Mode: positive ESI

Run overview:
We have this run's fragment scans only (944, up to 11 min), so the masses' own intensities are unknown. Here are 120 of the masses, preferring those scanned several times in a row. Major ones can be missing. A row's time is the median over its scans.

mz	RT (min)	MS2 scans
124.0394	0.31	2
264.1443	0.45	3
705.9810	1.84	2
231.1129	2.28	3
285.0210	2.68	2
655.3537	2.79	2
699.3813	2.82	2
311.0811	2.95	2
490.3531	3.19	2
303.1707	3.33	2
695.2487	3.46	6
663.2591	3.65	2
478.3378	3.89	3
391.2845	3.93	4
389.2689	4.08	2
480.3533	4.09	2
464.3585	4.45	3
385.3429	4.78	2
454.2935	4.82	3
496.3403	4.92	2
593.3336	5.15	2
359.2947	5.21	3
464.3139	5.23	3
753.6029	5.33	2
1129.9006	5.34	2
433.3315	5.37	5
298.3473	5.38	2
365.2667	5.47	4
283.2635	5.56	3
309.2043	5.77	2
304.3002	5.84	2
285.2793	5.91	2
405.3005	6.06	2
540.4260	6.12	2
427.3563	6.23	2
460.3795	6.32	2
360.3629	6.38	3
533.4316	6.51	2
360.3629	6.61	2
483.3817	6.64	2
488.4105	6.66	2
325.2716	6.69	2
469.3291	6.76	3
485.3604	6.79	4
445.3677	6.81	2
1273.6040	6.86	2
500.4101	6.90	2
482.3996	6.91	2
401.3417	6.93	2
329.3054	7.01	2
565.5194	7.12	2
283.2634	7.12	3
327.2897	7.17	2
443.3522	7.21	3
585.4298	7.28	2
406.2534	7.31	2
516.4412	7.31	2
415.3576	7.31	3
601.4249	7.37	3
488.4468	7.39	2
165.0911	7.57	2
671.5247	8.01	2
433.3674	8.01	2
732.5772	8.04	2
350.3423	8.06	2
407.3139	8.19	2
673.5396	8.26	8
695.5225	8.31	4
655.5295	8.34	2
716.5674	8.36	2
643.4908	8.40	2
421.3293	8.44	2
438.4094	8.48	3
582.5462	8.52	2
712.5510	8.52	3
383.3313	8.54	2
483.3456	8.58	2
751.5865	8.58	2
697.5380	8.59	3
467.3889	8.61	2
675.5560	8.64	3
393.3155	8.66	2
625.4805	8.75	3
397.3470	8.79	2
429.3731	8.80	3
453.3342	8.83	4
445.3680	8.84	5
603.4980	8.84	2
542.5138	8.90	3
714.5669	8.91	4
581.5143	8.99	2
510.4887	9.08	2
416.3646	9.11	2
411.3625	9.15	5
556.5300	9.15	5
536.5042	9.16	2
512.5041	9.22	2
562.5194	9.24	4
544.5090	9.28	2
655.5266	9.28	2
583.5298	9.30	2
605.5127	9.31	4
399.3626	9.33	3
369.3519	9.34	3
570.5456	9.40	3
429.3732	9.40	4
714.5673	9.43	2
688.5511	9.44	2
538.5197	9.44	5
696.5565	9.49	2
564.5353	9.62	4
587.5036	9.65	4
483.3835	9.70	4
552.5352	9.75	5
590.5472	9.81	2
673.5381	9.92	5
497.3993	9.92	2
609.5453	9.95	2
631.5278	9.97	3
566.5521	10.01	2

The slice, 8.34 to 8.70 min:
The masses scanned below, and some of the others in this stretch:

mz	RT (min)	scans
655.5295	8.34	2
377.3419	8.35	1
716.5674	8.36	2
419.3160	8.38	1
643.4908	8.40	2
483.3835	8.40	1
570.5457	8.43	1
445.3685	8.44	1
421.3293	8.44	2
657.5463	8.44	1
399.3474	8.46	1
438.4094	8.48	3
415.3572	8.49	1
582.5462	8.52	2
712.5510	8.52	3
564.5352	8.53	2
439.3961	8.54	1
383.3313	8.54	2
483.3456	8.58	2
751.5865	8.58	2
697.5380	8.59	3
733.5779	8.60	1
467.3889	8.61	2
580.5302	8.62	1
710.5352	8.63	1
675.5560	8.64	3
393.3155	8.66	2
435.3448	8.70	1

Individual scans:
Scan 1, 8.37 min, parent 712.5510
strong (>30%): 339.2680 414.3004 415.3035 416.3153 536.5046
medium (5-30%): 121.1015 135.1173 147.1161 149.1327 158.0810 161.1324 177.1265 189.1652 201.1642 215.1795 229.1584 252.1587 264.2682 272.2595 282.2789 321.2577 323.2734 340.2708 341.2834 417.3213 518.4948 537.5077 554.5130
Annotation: Tentatively CCCCCC=CCC=CCCCCCCCC(=O)OC1CCC2(C)C(CCC3C2CC(O)C2(C)C(C(C)CCC(=O)NCC(=O)O)CCC32)C1 or a related isomer (C44H73NO6, [M+H]+). A better scan would help confirm this.
Assigned peaks:
554.5130 = C34H68NO4+
536.5046 = C34H66NO3+
518.4948 = C34H64NO2+
416.3153 = C26H42NO3+
414.3004 = C26H40NO3+
341.2834 = C24H37O+
339.2680 = C24H35O+
323.2734 = C24H35+
321.2577 = C24H33+
282.2789 = C18H36NO+
272.2595 = C16H34NO2+
264.2682 = C18H34N+
252.1587 = C14H22NO3+
229.1584 = C16H21O+
215.1795 = C16H23+
201.1642 = C15H21+
177.1265 = C12H17O+
161.1324 = C12H17+
158.0810 = C7H12NO3+
149.1327 = C11H17+
147.1161 = C11H15+
135.1173 = C10H15+
121.1015 = C9H13+
Candidates for C44H73NO6 [M+H]+, with the chance of each:
CCCCCC=CCC=CCCCCCCCC(=O)OC1CCC2(C)C(CCC3C2CC(O)C2(C)C(C(C)CCC(=O)NCC(=O)O)CCC32)C1 (35%)
CCCCCC=CCC=CCCCCCCCC(=O)OC1CCC2(C)C(C1)CC(O)C1C2CCC2(C)C(C(C)CCC(=O)NCC(=O)O)CCC12 (in silico) (3%)
other (62%)

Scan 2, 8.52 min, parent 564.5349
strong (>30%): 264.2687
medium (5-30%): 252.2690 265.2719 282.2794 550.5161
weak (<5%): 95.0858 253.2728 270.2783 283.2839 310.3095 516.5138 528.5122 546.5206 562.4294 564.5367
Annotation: The fragments point to ceramide: Cer 18:1;O2/18:1, C36H69NO3, [M+H]+. Double-bond positions are not determined.
Assigned peaks:
564.5367 = C36H70NO3+ (precursor)
282.2794 = C18H36NO+
264.2687 = C18H34N+
252.2690 = C17H34N+

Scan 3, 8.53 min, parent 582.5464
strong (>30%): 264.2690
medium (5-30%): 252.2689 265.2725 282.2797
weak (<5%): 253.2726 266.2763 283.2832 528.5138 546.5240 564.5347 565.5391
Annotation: Tentatively the lipid Cer 36:1;O3 (C36H71NO4, [M+H]+).
Assigned peaks:
564.5347 = C36H70NO3+
282.2797 = C18H36NO+
264.2690 = C18H34N+
252.2689 = C17H34N+

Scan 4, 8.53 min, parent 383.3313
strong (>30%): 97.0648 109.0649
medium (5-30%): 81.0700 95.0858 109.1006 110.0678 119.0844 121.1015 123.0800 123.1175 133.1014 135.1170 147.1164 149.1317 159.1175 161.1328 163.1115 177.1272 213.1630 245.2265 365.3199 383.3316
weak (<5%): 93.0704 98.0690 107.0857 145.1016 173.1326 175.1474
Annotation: The ion is C27H43O+.
Assigned peaks:
383.3316 = C27H43O+ (precursor)
365.3199 = C27H41+
245.2265 = C18H29+
213.1630 = C16H21+
177.1272 = C12H17O+
175.1474 = C13H19+
173.1326 = C13H17+
163.1115 = C11H15O+
161.1328 = C12H17+
159.1175 = C12H15+
149.1317 = C11H17+
147.1164 = C11H15+
145.1016 = C11H13+
135.1170 = C10H15+
133.1014 = C10H13+
123.1175 = C9H15+
123.0800 = C8H11O+
121.1015 = C9H13+
109.1006 = C8H13+
109.0649 = C7H9O+
107.0857 = C8H11+
97.0648 = C6H9O+
95.0858 = C7H11+
93.0704 = C7H9+
81.0700 = C6H9+

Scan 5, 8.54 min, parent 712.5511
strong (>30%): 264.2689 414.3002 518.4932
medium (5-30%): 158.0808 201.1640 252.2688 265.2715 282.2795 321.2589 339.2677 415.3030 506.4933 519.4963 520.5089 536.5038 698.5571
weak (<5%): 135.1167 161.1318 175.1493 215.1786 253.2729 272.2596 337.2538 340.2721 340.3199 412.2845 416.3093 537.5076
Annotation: Ion formula probably C44H74NO6+.
Assigned peaks:
536.5038 = C34H66NO3+
520.5089 = C34H66NO2+
518.4932 = C34H64NO2+
506.4933 = C33H64NO2+
414.3002 = C26H40NO3+
339.2677 = C24H35O+
282.2795 = C18H36NO+
264.2689 = C18H34N+
252.2688 = C17H34N+
215.1786 = C16H23+
201.1640 = C15H21+
161.1318 = C12H17+
158.0808 = C7H12NO3+
Candidates for C44H73NO6 [M+H]+, with the chance of each:
CCCCCC=CCC=CCCCCCCCC(=O)OC1CCC2(C)C(CCC3C2CC(O)C2(C)C(C(C)CCC(=O)NCC(=O)O)CCC32)C1 (40%)
other (60%)

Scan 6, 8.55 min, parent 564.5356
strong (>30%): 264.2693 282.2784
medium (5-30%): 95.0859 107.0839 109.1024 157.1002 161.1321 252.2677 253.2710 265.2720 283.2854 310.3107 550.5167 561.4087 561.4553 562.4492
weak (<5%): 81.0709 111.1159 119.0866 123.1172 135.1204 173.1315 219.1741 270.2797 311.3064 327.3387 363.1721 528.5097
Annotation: Comes out with scan 3, and together they fit one molecule, C36H71NO4, as [M+H]+ there and [M+H-H2O]+ here. From this scan alone: Level 3: Cer 18:1;O2/18:1 | C36H69NO3 | [M+H]+.
Assigned peaks:
310.3107 = C20H40NO+
282.2784 = C18H36NO+
270.2797 = C17H36NO+
264.2693 = C18H34N+
252.2677 = C17H34N+
161.1321 = C12H17+
123.1172 = C9H15+
119.0866 = C9H11+
111.1159 = C8H15+
95.0859 = C7H11+

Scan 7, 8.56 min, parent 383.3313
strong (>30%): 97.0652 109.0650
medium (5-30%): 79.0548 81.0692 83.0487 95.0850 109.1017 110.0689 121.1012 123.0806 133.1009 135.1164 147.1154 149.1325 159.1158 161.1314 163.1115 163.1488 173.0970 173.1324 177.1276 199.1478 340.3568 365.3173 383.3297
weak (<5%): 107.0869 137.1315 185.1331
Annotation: The ion is C27H43O+.
Assigned peaks:
383.3297 = C27H43O+ (precursor)
199.1478 = C15H19+
185.1331 = C14H17+
177.1276 = C12H17O+
173.1324 = C13H17+
173.0970 = C12H13O+
163.1488 = C12H19+
163.1115 = C11H15O+
149.1325 = C11H17+
135.1164 = C10H15+
133.1009 = C10H13+
123.0806 = C8H11O+
121.1012 = C9H13+
109.1017 = C8H13+
109.0650 = C7H9O+
97.0652 = C6H9O+
95.0850 = C7H11+
83.0487 = C5H7O+
81.0692 = C6H9+
79.0548 = C6H7+

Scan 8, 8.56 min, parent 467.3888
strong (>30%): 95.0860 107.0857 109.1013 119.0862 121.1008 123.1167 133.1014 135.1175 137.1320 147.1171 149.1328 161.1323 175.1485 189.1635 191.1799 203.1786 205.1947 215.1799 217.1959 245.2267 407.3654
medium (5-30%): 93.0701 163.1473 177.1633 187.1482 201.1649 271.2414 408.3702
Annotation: Ion C32H51O2+, likely [M+H]+ of C32H50O2; structure open.
Assigned peaks:
271.2414 = C20H31+
245.2267 = C18H29+
217.1959 = C16H25+
215.1799 = C16H23+
205.1947 = C15H25+
203.1786 = C15H23+
201.1649 = C15H21+
191.1799 = C14H23+
189.1635 = C14H21+
187.1482 = C14H19+
177.1633 = C13H21+
175.1485 = C13H19+
163.1473 = C12H19+
161.1323 = C12H17+
149.1328 = C11H17+
147.1171 = C11H15+
137.1320 = C10H17+
135.1175 = C10H15+
133.1014 = C10H13+
123.1167 = C9H15+
121.1008 = C9H13+
119.0862 = C9H11+
109.1013 = C8H13+
107.0857 = C8H11+
95.0860 = C7H11+
93.0701 = C7H9+

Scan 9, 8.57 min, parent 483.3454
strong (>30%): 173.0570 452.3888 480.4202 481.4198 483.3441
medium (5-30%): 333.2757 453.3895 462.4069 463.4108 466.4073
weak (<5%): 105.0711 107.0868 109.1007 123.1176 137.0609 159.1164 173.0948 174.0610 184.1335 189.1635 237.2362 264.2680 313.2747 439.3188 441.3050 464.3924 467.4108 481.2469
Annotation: Ion formula probably C29H48NaO4+. This ion alone may not settle the call.

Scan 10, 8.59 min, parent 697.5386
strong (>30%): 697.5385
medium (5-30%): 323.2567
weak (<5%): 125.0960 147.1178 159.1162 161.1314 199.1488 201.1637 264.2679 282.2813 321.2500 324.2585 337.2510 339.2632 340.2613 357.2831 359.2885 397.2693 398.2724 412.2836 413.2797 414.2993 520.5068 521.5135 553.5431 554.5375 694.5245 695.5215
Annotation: Ion formula probably C42H74NaO6+. A better scan would help confirm this.

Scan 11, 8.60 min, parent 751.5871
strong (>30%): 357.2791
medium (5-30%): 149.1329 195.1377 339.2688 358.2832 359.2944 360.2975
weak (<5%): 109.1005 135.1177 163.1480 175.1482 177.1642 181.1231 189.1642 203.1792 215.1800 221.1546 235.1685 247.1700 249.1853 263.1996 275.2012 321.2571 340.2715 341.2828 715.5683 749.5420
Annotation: Ion C48H79O6+, likely [M+H]+ of C48H78O6; structure open.
Assigned peaks:
359.2944 = C24H39O2+
357.2791 = C24H37O2+
339.2688 = C24H35O+
195.1377 = C12H19O2+
163.1480 = C12H19+
149.1329 = C11H17+
Candidates for C48H78O6 [M+H]+, with the chance of each:
CC(CCC(=O)O)C1CCC2C3CCC4CC(OC(=O)CCC(C)C5CCC6C7CC(O)C8CC(O)CCC8(C)C7CCC56C)CCC4(C)C3CCC12C (12%)
CC(CCC(=O)OC1CCC2(C)C(CCC3C2CC(O)C2(C)C(C(C)CCC(=O)O)CCC32)C1)C1CCC2C3CCC4CC(O)CCC4(C)C3CCC12C (9%)
CC(CCC(=O)O)C1CCC2C3CCC4CC(OC(=O)CCC(C)C5CCC6C7CCC8CC(O)CCC8(C)C7CC(O)C56C)CCC4(C)C3CCC12C (8%)
CC(CCC(=O)OC1CCC2(C)C(C1)CC(O)C1C2CCC2(C)C(C(C)CCC(=O)O)CCC12)C1CCC2C3CCC4CC(O)CCC4(C)C3CCC12C (in silico) (6%)
CC(CCC(=O)O)C1CCC2C3CCC4CC(OC(=O)CCC(C)C5CCC6C7C(O)CC8CC(O)CCC8(C)C7CCC56C)CCC4(C)C3CCC12C (5%)
other (60%)

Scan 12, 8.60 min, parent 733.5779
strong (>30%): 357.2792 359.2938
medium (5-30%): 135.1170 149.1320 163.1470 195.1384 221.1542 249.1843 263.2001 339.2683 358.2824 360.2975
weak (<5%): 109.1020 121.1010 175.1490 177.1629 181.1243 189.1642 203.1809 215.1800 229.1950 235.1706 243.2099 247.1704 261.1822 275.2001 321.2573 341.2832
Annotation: Elutes with scan 11, and the two masses fit one molecule, C48H78O6, as [M+H]+ there and [M+H-H2O]+ here. That would make the ion C48H77O5+.
Assigned peaks:
359.2938 = C24H39O2+
357.2792 = C24H37O2+
341.2832 = C24H37O+
339.2683 = C24H35O+
275.2001 = C18H27O2+
249.1843 = C16H25O2+
229.1950 = C17H25+
221.1542 = C14H21O2+
215.1800 = C16H23+
195.1384 = C12H19O2+
189.1642 = C14H21+
177.1629 = C13H21+
175.1490 = C13H19+
149.1320 = C11H17+

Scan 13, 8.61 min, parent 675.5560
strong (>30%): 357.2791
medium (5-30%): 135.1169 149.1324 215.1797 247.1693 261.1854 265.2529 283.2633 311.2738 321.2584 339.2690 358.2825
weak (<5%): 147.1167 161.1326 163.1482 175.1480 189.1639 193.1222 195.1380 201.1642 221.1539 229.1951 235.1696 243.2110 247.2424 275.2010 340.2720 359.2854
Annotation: The ion is C42H75O6+.
Assigned peaks:
357.2791 = C24H37O2+
339.2690 = C24H35O+
321.2584 = C24H33+
311.2738 = C23H35+
283.2633 = C18H35O2+
275.2010 = C18H27O2+
265.2529 = C18H33O+
261.1854 = C17H25O2+
247.2424 = C18H31+
247.1693 = C16H23O2+
221.1539 = C14H21O2+
215.1797 = C16H23+
163.1482 = C12H19+
161.1326 = C12H17+
149.1324 = C11H17+
135.1169 = C10H15+

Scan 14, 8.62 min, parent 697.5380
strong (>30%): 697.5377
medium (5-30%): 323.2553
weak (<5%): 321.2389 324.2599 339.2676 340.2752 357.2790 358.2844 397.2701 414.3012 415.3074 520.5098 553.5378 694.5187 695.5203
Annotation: Ion formula probably C42H74NaO6+.

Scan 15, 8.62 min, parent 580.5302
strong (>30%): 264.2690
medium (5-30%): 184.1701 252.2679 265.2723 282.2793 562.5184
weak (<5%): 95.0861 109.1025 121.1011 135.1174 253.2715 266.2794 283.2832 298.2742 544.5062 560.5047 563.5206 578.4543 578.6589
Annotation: Ion C36H70NO4+, likely [M+H]+ of C36H69NO4; structure open.
Assigned peaks:
562.5184 = C36H68NO3+
282.2793 = C18H36NO+
264.2690 = C18H34N+
252.2679 = C17H34N+
184.1701 = C11H22NO+

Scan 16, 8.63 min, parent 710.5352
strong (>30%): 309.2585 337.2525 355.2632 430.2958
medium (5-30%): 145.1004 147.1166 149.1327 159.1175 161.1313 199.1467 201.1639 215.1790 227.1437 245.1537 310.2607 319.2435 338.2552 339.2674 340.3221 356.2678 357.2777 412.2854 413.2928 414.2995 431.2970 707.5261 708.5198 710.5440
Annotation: Ion C44H72NO6+, likely [M+H]+ of C44H71NO6; structure open.
Assigned peaks:
710.5440 = C44H72NO6+ (precursor)
430.2958 = C26H40NO4+
414.2995 = C26H40NO3+
413.2928 = C26H39NO3+•
412.2854 = C26H38NO3+
355.2632 = C24H35O2+
340.3221 = C21H42NO2+
339.2674 = C24H35O+
337.2525 = C24H33O+
309.2585 = C23H33+
245.1537 = C16H21O2+
227.1437 = C16H19O+
215.1790 = C16H23+
201.1639 = C15H21+
159.1175 = C12H15+
149.1327 = C11H17+
147.1166 = C11H15+
145.1004 = C11H13+
Candidates for C44H71NO6 [M+H]+, with the chance of each:
CCCCCC=CCC=CCCCCCCCC(=O)OC1CCC2(C)C(CCC3C2CC(=O)C2(C)C(C(C)CCC(=O)NCC(=O)O)CCC32)C1 (in silico) (21%)
other (79%)

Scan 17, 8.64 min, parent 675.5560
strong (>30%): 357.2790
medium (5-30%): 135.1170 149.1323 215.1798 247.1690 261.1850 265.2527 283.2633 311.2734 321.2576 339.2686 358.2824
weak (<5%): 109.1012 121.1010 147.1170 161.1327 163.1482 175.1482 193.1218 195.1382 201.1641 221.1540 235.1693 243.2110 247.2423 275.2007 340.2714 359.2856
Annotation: The ion is C42H75O6+.
Assigned peaks:
357.2790 = C24H37O2+
339.2686 = C24H35O+
321.2576 = C24H33+
311.2734 = C23H35+
283.2633 = C18H35O2+
275.2007 = C18H27O2+
265.2527 = C18H33O+
261.1850 = C17H25O2+
247.2423 = C18H31+
247.1690 = C16H23O2+
221.1540 = C14H21O2+
215.1798 = C16H23+
195.1382 = C12H19O2+
175.1482 = C13H19+
163.1482 = C12H19+
161.1327 = C12H17+
149.1323 = C11H17+
135.1170 = C10H15+

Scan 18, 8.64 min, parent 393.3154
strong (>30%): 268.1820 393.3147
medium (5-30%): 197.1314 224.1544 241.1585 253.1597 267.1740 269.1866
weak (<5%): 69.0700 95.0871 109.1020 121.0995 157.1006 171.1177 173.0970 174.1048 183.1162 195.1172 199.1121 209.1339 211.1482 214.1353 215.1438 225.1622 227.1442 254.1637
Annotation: Ion formula probably C28H41O+. A better scan would help confirm this.
Assigned peaks:
393.3147 = C28H41O+ (precursor)
268.1820 = C19H24O+•
267.1740 = C19H23O+
253.1597 = C18H21O+
241.1585 = C17H21O+
199.1121 = C14H15O+
183.1162 = C14H15+
109.1020 = C8H13+
Candidates for C28H40O [M+H]+, with the chance of each:
Ergosta-4,6,8(14),22-tetraen-3-one, CC(C)C(C)C=CC(C)C1CCC2=C3C=CC4=CC(=O)CCC4(C)C3CCC21C (38%)
other (62%)

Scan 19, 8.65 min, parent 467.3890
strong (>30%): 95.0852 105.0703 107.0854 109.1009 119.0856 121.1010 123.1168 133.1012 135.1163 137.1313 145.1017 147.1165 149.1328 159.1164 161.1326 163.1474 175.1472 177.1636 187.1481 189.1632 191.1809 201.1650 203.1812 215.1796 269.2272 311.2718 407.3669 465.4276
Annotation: Ion C32H51O2+, likely [M+H]+ of C32H50O2; structure open.
Assigned peaks:
407.3669 = C30H47+
269.2272 = C20H29+
215.1796 = C16H23+
189.1632 = C14H21+
187.1481 = C14H19+
177.1636 = C13H21+
163.1474 = C12H19+
161.1326 = C12H17+
159.1164 = C12H15+
149.1328 = C11H17+
147.1165 = C11H15+
145.1017 = C11H13+
135.1163 = C10H15+
133.1012 = C10H13+
123.1168 = C9H15+
121.1010 = C9H13+
119.0856 = C9H11+
109.1009 = C8H13+
107.0854 = C8H11+
105.0703 = C8H9+
95.0852 = C7H11+

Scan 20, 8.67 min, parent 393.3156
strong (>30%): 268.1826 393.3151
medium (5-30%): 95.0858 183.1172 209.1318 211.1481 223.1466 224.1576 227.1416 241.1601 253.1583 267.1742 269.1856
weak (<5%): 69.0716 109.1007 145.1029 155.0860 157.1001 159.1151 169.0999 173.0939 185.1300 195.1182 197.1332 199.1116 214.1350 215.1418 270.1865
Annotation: Ion formula probably C28H41O+. A better scan would help confirm this.
Assigned peaks:
393.3151 = C28H41O+ (precursor)
268.1826 = C19H24O+•
267.1742 = C19H23O+
253.1583 = C18H21O+
211.1481 = C16H19+
209.1318 = C16H17+
183.1172 = C14H15+
155.0860 = C12H11+
95.0858 = C7H11+
Candidates for C28H40O [M+H]+, with the chance of each:
Ergosta-4,6,8(14),22-tetraen-3-one, CC(C)C(C)C=CC(C)C1CCC2=C3C=CC4=CC(=O)CCC4(C)C3CCC21C (38%)
other (62%)

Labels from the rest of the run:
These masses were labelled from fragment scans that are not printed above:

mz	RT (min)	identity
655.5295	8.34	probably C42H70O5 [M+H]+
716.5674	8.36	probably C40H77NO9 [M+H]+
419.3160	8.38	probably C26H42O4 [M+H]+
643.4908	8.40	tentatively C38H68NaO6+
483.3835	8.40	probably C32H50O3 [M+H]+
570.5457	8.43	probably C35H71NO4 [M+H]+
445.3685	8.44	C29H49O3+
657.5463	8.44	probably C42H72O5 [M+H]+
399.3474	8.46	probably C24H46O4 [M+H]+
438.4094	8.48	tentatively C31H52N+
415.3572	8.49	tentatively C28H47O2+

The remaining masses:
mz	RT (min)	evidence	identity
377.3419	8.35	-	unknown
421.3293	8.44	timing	probably [M+Na]+ of the molecule that gives 399.3474 (C24H46O4)
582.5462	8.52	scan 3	tentatively Cer 36:1;O3, C36H71NO4 [M+H]+
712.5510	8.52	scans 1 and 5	tentatively CCCCCC=CCC=CCCCCCCCC(=O)OC1CCC2(C)C(CCC3C2CC(O)C2(C)C(C(C)CCC(=O)NCC(=O)O)CCC32)C1 or an isomer, C44H73NO6 [M+H]+
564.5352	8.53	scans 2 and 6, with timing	Cer 18:1;O2/18:1, C36H69NO3 [M+H]+, though it may just be [M+H-H2O]+ of the molecule that gives 582.5462 (tentatively Cer 36:1;O3)
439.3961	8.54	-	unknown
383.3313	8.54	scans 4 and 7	C27H43O+
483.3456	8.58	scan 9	tentatively C29H48NaO4+
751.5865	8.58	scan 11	probably C48H78O6 [M+H]+
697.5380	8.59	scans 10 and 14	tentatively C42H74NaO6+
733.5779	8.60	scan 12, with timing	probably [M+H-H2O]+ of the molecule that gives 751.5865 (C48H78O6)
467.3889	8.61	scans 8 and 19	probably C32H50O2 [M+H]+
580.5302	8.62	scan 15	probably C36H69NO4 [M+H]+
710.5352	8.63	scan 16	probably C44H71NO6 [M+H]+
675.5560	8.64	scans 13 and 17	C42H75O6+
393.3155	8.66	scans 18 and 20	tentatively C28H41O+
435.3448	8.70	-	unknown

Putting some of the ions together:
- At 8.46 min, 2 masses probably come from one molecule, C24H46O4: 399.3474 [M+H]+ and 421.3293 [M+Na]+.
- At 8.58 min, 2 masses probably come from one molecule, C48H78O6: 751.5865 [M+H]+ and 733.5779 [M+H-H2O]+.